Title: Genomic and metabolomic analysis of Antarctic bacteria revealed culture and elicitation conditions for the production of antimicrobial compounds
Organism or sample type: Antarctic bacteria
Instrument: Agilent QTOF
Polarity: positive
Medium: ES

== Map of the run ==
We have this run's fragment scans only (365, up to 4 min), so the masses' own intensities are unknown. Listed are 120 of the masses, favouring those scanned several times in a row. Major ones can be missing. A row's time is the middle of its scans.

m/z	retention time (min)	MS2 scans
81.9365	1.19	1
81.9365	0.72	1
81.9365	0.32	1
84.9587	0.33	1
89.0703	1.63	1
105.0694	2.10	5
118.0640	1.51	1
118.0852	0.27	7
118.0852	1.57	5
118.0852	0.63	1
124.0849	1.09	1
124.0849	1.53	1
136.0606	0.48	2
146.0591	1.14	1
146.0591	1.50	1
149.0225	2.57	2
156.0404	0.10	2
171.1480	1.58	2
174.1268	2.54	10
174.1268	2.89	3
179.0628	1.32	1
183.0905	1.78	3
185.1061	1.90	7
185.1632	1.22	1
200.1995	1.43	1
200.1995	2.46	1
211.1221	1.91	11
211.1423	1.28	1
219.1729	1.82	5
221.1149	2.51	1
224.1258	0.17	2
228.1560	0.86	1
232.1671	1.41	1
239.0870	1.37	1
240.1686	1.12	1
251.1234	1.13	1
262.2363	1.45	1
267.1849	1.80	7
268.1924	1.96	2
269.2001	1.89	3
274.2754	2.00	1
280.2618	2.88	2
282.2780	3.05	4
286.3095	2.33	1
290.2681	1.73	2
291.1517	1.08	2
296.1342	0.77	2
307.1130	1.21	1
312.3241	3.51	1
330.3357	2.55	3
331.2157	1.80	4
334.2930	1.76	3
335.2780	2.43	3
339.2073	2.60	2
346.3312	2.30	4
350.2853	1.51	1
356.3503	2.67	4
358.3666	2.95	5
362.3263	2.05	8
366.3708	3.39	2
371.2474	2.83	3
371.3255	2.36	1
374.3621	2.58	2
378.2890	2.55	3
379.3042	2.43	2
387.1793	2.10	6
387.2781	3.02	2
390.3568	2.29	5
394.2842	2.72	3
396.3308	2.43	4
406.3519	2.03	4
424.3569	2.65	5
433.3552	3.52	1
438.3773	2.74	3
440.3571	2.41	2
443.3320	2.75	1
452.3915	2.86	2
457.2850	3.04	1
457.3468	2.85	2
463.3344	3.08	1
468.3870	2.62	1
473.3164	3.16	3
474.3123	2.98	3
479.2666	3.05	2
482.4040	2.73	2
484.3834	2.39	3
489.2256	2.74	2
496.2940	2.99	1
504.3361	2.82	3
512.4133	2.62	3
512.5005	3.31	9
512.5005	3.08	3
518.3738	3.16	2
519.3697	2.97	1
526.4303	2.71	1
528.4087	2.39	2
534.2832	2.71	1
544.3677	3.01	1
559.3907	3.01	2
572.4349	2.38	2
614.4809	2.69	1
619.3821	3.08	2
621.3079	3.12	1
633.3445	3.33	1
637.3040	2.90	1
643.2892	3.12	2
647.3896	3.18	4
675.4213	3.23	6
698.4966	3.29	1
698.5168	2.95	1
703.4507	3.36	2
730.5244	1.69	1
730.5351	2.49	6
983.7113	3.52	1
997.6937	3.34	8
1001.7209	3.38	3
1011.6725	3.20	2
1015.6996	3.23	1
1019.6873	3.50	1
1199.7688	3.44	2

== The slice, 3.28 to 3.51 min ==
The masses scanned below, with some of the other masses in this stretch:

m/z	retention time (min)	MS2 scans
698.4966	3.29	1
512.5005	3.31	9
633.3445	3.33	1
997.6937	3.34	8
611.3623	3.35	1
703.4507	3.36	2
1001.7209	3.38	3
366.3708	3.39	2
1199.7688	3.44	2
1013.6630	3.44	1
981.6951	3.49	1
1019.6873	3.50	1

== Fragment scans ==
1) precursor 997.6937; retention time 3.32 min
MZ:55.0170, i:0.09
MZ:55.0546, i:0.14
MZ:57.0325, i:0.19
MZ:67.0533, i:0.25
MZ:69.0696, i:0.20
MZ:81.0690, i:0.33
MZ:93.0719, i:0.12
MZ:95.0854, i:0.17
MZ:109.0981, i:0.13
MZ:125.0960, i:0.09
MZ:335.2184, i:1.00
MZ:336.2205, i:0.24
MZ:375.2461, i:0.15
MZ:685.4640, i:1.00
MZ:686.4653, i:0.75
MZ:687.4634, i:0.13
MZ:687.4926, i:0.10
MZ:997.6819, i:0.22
Best ion formula, uncertain: C57H98NaO12+.
Annotated peaks:
  55.0170 = C3H3O+
  55.0546 = C4H7+
  57.0325 = C3H5O+
  67.0533 = C5H7+
  69.0696 = C5H9+
  81.0690 = C6H9+
  95.0854 = C7H11+
  125.0960 = C8H13O+
  375.2461 = C21H36NaO4+
  997.6819 = precursor

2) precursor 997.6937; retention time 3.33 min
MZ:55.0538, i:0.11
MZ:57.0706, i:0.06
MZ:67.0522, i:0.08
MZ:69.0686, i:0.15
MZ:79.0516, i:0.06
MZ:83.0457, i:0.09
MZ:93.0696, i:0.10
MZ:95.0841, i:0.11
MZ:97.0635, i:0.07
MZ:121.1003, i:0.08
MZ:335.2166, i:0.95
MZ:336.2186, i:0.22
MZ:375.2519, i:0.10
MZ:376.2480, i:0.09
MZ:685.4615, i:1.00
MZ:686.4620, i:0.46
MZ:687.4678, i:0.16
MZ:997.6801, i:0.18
Best ion formula, uncertain: C57H98NaO12+.
Annotated peaks:
  55.0538 = C4H7+
  57.0706 = C4H9+
  69.0686 = C5H9+
  83.0457 = C3H8NaO+
  93.0696 = C7H9+
  121.1003 = C9H13+
  335.2166 = C18H32NaO4+
  997.6801 = precursor

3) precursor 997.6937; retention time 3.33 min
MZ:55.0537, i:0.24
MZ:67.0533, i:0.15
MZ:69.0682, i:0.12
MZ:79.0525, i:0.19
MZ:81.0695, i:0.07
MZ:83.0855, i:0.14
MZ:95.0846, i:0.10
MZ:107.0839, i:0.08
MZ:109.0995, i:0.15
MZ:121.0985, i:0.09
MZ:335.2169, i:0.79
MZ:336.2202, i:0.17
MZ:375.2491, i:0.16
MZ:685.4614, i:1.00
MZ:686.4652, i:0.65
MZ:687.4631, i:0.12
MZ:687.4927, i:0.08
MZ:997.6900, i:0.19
Best ion formula, uncertain: C57H98NaO12+.
Annotated peaks:
  55.0537 = C4H7+
  69.0682 = C5H9+
  81.0695 = C6H9+
  83.0855 = C6H11+
  95.0846 = C7H11+
  335.2169 = C18H32NaO4+
  997.6900 = precursor

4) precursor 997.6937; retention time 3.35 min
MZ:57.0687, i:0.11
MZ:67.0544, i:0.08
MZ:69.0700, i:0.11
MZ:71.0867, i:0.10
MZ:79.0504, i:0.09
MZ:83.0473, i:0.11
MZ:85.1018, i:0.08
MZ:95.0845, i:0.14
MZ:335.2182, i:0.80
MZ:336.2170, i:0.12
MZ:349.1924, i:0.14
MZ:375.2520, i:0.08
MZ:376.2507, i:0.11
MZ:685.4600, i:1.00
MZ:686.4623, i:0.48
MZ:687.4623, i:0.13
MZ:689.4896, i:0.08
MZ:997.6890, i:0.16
Best ion formula, uncertain: C57H98NaO12+.
Annotated peaks:
  57.0687 = C4H9+
  67.0544 = C5H7+
  69.0700 = C5H9+
  71.0867 = C5H11+
  85.1018 = C6H13+
  95.0845 = C7H11+
  997.6890 = precursor

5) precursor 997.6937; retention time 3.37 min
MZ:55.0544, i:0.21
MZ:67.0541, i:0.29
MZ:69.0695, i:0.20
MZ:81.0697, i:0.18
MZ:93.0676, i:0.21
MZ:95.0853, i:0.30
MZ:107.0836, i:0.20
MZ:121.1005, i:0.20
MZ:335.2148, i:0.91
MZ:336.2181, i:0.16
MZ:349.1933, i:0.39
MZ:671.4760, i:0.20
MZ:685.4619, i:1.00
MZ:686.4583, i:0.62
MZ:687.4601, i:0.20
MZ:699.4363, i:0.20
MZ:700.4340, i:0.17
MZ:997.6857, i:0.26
C57H98NaO12+; most likely C57H98O12 as [M+Na]+. No structure assigned. Confidence 0.93.
Annotated peaks:
  55.0544 = C4H7+
  67.0541 = C5H7+
  69.0695 = C5H9+
  81.0697 = C6H9+
  95.0853 = C7H11+
  121.1005 = C9H13+
  335.2148 = C18H32NaO4+
  671.4760 = C37H67O10+
  699.4363 = C39H64NaO9+
  997.6857 = precursor

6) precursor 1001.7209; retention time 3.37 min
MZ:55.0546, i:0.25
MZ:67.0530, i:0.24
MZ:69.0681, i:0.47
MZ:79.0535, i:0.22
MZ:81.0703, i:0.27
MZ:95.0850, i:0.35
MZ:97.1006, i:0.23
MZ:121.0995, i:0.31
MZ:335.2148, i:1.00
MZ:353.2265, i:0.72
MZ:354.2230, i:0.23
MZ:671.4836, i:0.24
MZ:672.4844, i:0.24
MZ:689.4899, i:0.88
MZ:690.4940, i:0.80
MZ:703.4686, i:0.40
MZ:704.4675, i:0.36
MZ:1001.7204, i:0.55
Fragments with one fitting formula: 97.1006 C7H13+, 81.0703 C6H9+, 69.0681 C5H9+, 55.0546 C4H7+.

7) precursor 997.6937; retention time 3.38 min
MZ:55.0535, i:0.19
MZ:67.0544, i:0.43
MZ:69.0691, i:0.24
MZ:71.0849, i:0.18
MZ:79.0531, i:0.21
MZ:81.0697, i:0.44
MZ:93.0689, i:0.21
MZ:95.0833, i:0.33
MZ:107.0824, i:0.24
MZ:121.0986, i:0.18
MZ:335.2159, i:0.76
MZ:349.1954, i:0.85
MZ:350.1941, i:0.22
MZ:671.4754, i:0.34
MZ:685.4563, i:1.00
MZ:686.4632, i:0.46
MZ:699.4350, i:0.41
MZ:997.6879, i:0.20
C57H98NaO12+; most likely C57H98O12 as [M+Na]+. No structure assigned. Confidence 0.91.
Annotated peaks:
  55.0535 = C4H7+
  67.0544 = C5H7+
  69.0691 = C5H9+
  71.0849 = C5H11+
  81.0697 = C6H9+
  93.0689 = C7H9+
  335.2159 = C18H32NaO4+
  671.4754 = C37H67O10+
  997.6879 = precursor

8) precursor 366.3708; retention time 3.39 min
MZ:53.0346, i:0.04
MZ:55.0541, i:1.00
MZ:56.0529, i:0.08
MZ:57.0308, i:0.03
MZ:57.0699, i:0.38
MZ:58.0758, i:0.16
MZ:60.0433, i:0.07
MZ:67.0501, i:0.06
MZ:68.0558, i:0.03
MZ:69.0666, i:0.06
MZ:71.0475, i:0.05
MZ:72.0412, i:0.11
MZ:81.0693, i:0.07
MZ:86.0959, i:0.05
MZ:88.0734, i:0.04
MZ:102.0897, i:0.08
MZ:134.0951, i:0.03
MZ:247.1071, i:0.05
Ranked ion formulas (unconfirmed): C24H48NO+ 0.76. The first would be C24H47NO as [M+H]+. Under C24H48NO+: assigned ions: 102.0897 C5H12NO+, 86.0959 C5H12N+, 81.0693 C6H9+, 71.0475 C4H7O+, 60.0433 C2H6NO+, 57.0699 C4H9+, 55.0541 C4H7+.

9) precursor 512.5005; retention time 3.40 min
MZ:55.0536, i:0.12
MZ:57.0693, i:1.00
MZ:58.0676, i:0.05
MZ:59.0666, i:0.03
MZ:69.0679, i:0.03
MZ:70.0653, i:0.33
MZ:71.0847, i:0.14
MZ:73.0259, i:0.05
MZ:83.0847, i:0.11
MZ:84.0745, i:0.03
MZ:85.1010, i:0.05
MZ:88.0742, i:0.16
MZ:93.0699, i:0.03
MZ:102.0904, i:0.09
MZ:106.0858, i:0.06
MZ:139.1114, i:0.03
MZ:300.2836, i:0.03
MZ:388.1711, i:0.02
Ranked ion formulas (unconfirmed): C32H66NO3+ 0.65. Under C32H66NO3+: peaks explained: 106.0858 C4H12NO2+, 102.0904 C5H12NO+, 88.0742 C4H10NO+, 85.1010 C6H13+, 83.0847 C6H11+, 71.0847 C5H11+, 70.0653 C4H8N+, 57.0693 C4H9+, 55.0536 C4H7+.

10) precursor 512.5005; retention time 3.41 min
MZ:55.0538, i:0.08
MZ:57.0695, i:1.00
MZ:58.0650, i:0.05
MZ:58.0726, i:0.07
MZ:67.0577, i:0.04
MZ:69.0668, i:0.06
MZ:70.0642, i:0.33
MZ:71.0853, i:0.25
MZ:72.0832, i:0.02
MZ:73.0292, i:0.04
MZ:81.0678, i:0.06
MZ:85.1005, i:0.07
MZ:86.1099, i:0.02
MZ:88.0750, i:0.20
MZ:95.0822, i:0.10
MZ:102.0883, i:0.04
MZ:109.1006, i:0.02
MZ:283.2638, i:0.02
Ranked ion formulas (unconfirmed): C32H66NO3+ 0.66. Under C32H66NO3+: assigned ions: 88.0750 C4H10NO+, 85.1005 C6H13+, 71.0853 C5H11+, 70.0642 C4H8N+, 58.0650 C3H8N+, 57.0695 C4H9+, 55.0538 C4H7+.

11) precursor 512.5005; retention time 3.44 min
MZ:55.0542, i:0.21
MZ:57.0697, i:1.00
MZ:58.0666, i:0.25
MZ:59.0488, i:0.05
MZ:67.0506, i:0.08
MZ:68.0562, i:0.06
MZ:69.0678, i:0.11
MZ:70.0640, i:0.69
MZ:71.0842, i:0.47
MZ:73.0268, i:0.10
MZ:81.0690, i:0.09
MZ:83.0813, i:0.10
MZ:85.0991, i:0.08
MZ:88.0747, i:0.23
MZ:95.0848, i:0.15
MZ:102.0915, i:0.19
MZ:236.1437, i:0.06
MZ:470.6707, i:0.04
Ranked ion formulas (unconfirmed): C32H66NO3+ 0.77. Under C32H66NO3+: fragment formulas: 102.0915 C5H12NO+, 95.0848 C7H11+, 88.0747 C4H10NO+, 81.0690 C6H9+, 73.0268 C3H5O2+, 71.0842 C5H11+, 70.0640 C4H8N+, 59.0488 C3H7O+, 57.0697 C4H9+, 55.0542 C4H7+.

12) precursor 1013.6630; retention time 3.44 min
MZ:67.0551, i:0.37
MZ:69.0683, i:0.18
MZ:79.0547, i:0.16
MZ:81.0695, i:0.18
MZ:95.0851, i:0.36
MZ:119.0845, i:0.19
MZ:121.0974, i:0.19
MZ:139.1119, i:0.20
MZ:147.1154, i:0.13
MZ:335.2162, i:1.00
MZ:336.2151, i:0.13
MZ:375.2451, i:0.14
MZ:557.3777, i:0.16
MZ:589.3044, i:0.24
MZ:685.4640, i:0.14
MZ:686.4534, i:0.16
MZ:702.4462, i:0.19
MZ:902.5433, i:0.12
Best ion formula, uncertain: C57H98KO12+. Another ion of the same compound would help confirm this. Confidence 0.73.
Annotated peaks:
  67.0551 = C5H7+
  69.0683 = C5H9+
  79.0547 = C6H7+
  81.0695 = C6H9+
  95.0851 = C7H11+
  119.0845 = C9H11+
  139.1119 = C9H15O+
  147.1154 = C11H15+
  375.2451 = C25H36K+
  589.3044 = C32H45O10+

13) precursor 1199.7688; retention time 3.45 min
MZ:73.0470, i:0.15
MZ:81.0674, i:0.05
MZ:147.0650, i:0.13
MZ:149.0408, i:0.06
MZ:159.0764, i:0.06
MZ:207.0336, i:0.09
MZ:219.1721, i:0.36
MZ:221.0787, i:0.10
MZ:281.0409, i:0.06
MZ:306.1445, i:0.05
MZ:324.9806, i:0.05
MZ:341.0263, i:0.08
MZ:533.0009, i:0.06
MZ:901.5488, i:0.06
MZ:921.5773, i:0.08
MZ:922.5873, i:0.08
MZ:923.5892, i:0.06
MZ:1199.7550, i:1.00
Likely Antioxidant 1010, CC(C)(C)c1cc(CCC(=O)OCC(COC(=O)CCc2cc(C(C)(C)C)c(O)c(C(C)(C)C)c2)(COC(=O)CCc2cc(C(C)(C)C)c(O)c(C(C)(C)C)c2)COC(=O)CCc2cc(C(C)(C)C)c(O)c(C(C)(C)C)c2)cc(C(C)(C)C)c1O (C73H108O12, [M+Na]+). Confidence 0.86. Class: Carboxylic acids and derivatives. This scan alone may not settle the call.
Annotated peaks:
  147.0650 = C6H11O4+
  159.0764 = C9H12NaO+
  1199.7550 = precursor
Chance of each structure for C73H108O12 [M+Na]+:
  Antioxidant 1010, CC(C)(C)c1cc(CCC(=O)OCC(COC(=O)CCc2cc(C(C)(C)C)c(O)c(C(C)(C)C)c2)(COC(=O)CCc2cc(C(C)(C)C)c(O)c(C(C)(C)C)c2)COC(=O)CCc2cc(C(C)(C)C)c(O)c(C(C)(C)C)c2)cc(C(C)(C)C)c1O, p=0.86
  none of these, p=0.14

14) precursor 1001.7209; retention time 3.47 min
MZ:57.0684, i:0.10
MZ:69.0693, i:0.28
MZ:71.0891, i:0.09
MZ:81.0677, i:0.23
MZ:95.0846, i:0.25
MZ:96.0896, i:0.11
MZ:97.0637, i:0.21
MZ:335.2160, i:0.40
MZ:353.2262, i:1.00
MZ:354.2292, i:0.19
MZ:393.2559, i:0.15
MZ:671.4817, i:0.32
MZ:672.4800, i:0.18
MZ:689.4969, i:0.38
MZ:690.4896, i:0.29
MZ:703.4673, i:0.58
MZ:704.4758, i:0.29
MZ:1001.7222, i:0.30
Best ion formula, uncertain: C57H102NaO12+.
Annotated peaks:
  57.0684 = C4H9+
  69.0693 = C5H9+
  95.0846 = C7H11+
  335.2160 = C18H32NaO4+
  1001.7222 = precursor

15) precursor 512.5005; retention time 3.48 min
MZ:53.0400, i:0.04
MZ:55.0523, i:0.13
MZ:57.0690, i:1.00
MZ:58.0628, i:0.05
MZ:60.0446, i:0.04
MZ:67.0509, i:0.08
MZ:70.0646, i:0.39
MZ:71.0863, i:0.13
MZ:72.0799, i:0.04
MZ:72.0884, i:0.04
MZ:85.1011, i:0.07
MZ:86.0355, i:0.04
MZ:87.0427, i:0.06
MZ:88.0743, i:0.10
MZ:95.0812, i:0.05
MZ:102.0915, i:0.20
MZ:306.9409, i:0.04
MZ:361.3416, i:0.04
Ranked ion formulas (unconfirmed): C32H66NO3+ 0.73. Under C32H66NO3+: peaks explained: 102.0915 C5H12NO+, 88.0743 C4H10NO+, 87.0427 C4H7O2+, 85.1011 C6H13+, 71.0863 C5H11+, 70.0646 C4H8N+, 60.0446 C2H6NO+, 57.0690 C4H9+.

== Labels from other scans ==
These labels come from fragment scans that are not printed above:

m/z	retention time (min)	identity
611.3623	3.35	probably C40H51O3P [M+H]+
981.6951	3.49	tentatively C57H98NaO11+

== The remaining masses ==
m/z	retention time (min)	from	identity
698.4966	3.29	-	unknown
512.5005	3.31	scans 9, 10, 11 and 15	unknown
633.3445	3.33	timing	probably [M+Na]+ of the molecule that gives 611.3623 (C40H51O3P)
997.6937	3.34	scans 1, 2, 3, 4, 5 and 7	probably C57H98O12 [M+Na]+
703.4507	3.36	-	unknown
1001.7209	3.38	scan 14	tentatively C57H102NaO12+
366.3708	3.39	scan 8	unknown
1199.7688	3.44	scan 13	likely Antioxidant 1010, C73H108O12 [M+Na]+, usually a lab contaminant
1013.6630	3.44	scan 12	tentatively C57H98KO12+
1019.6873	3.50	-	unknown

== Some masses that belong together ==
- At 3.35 min, 2 masses probably come from one molecule, C40H51O3P: 611.3623 [M+H]+ and 633.3445 [M+Na]+.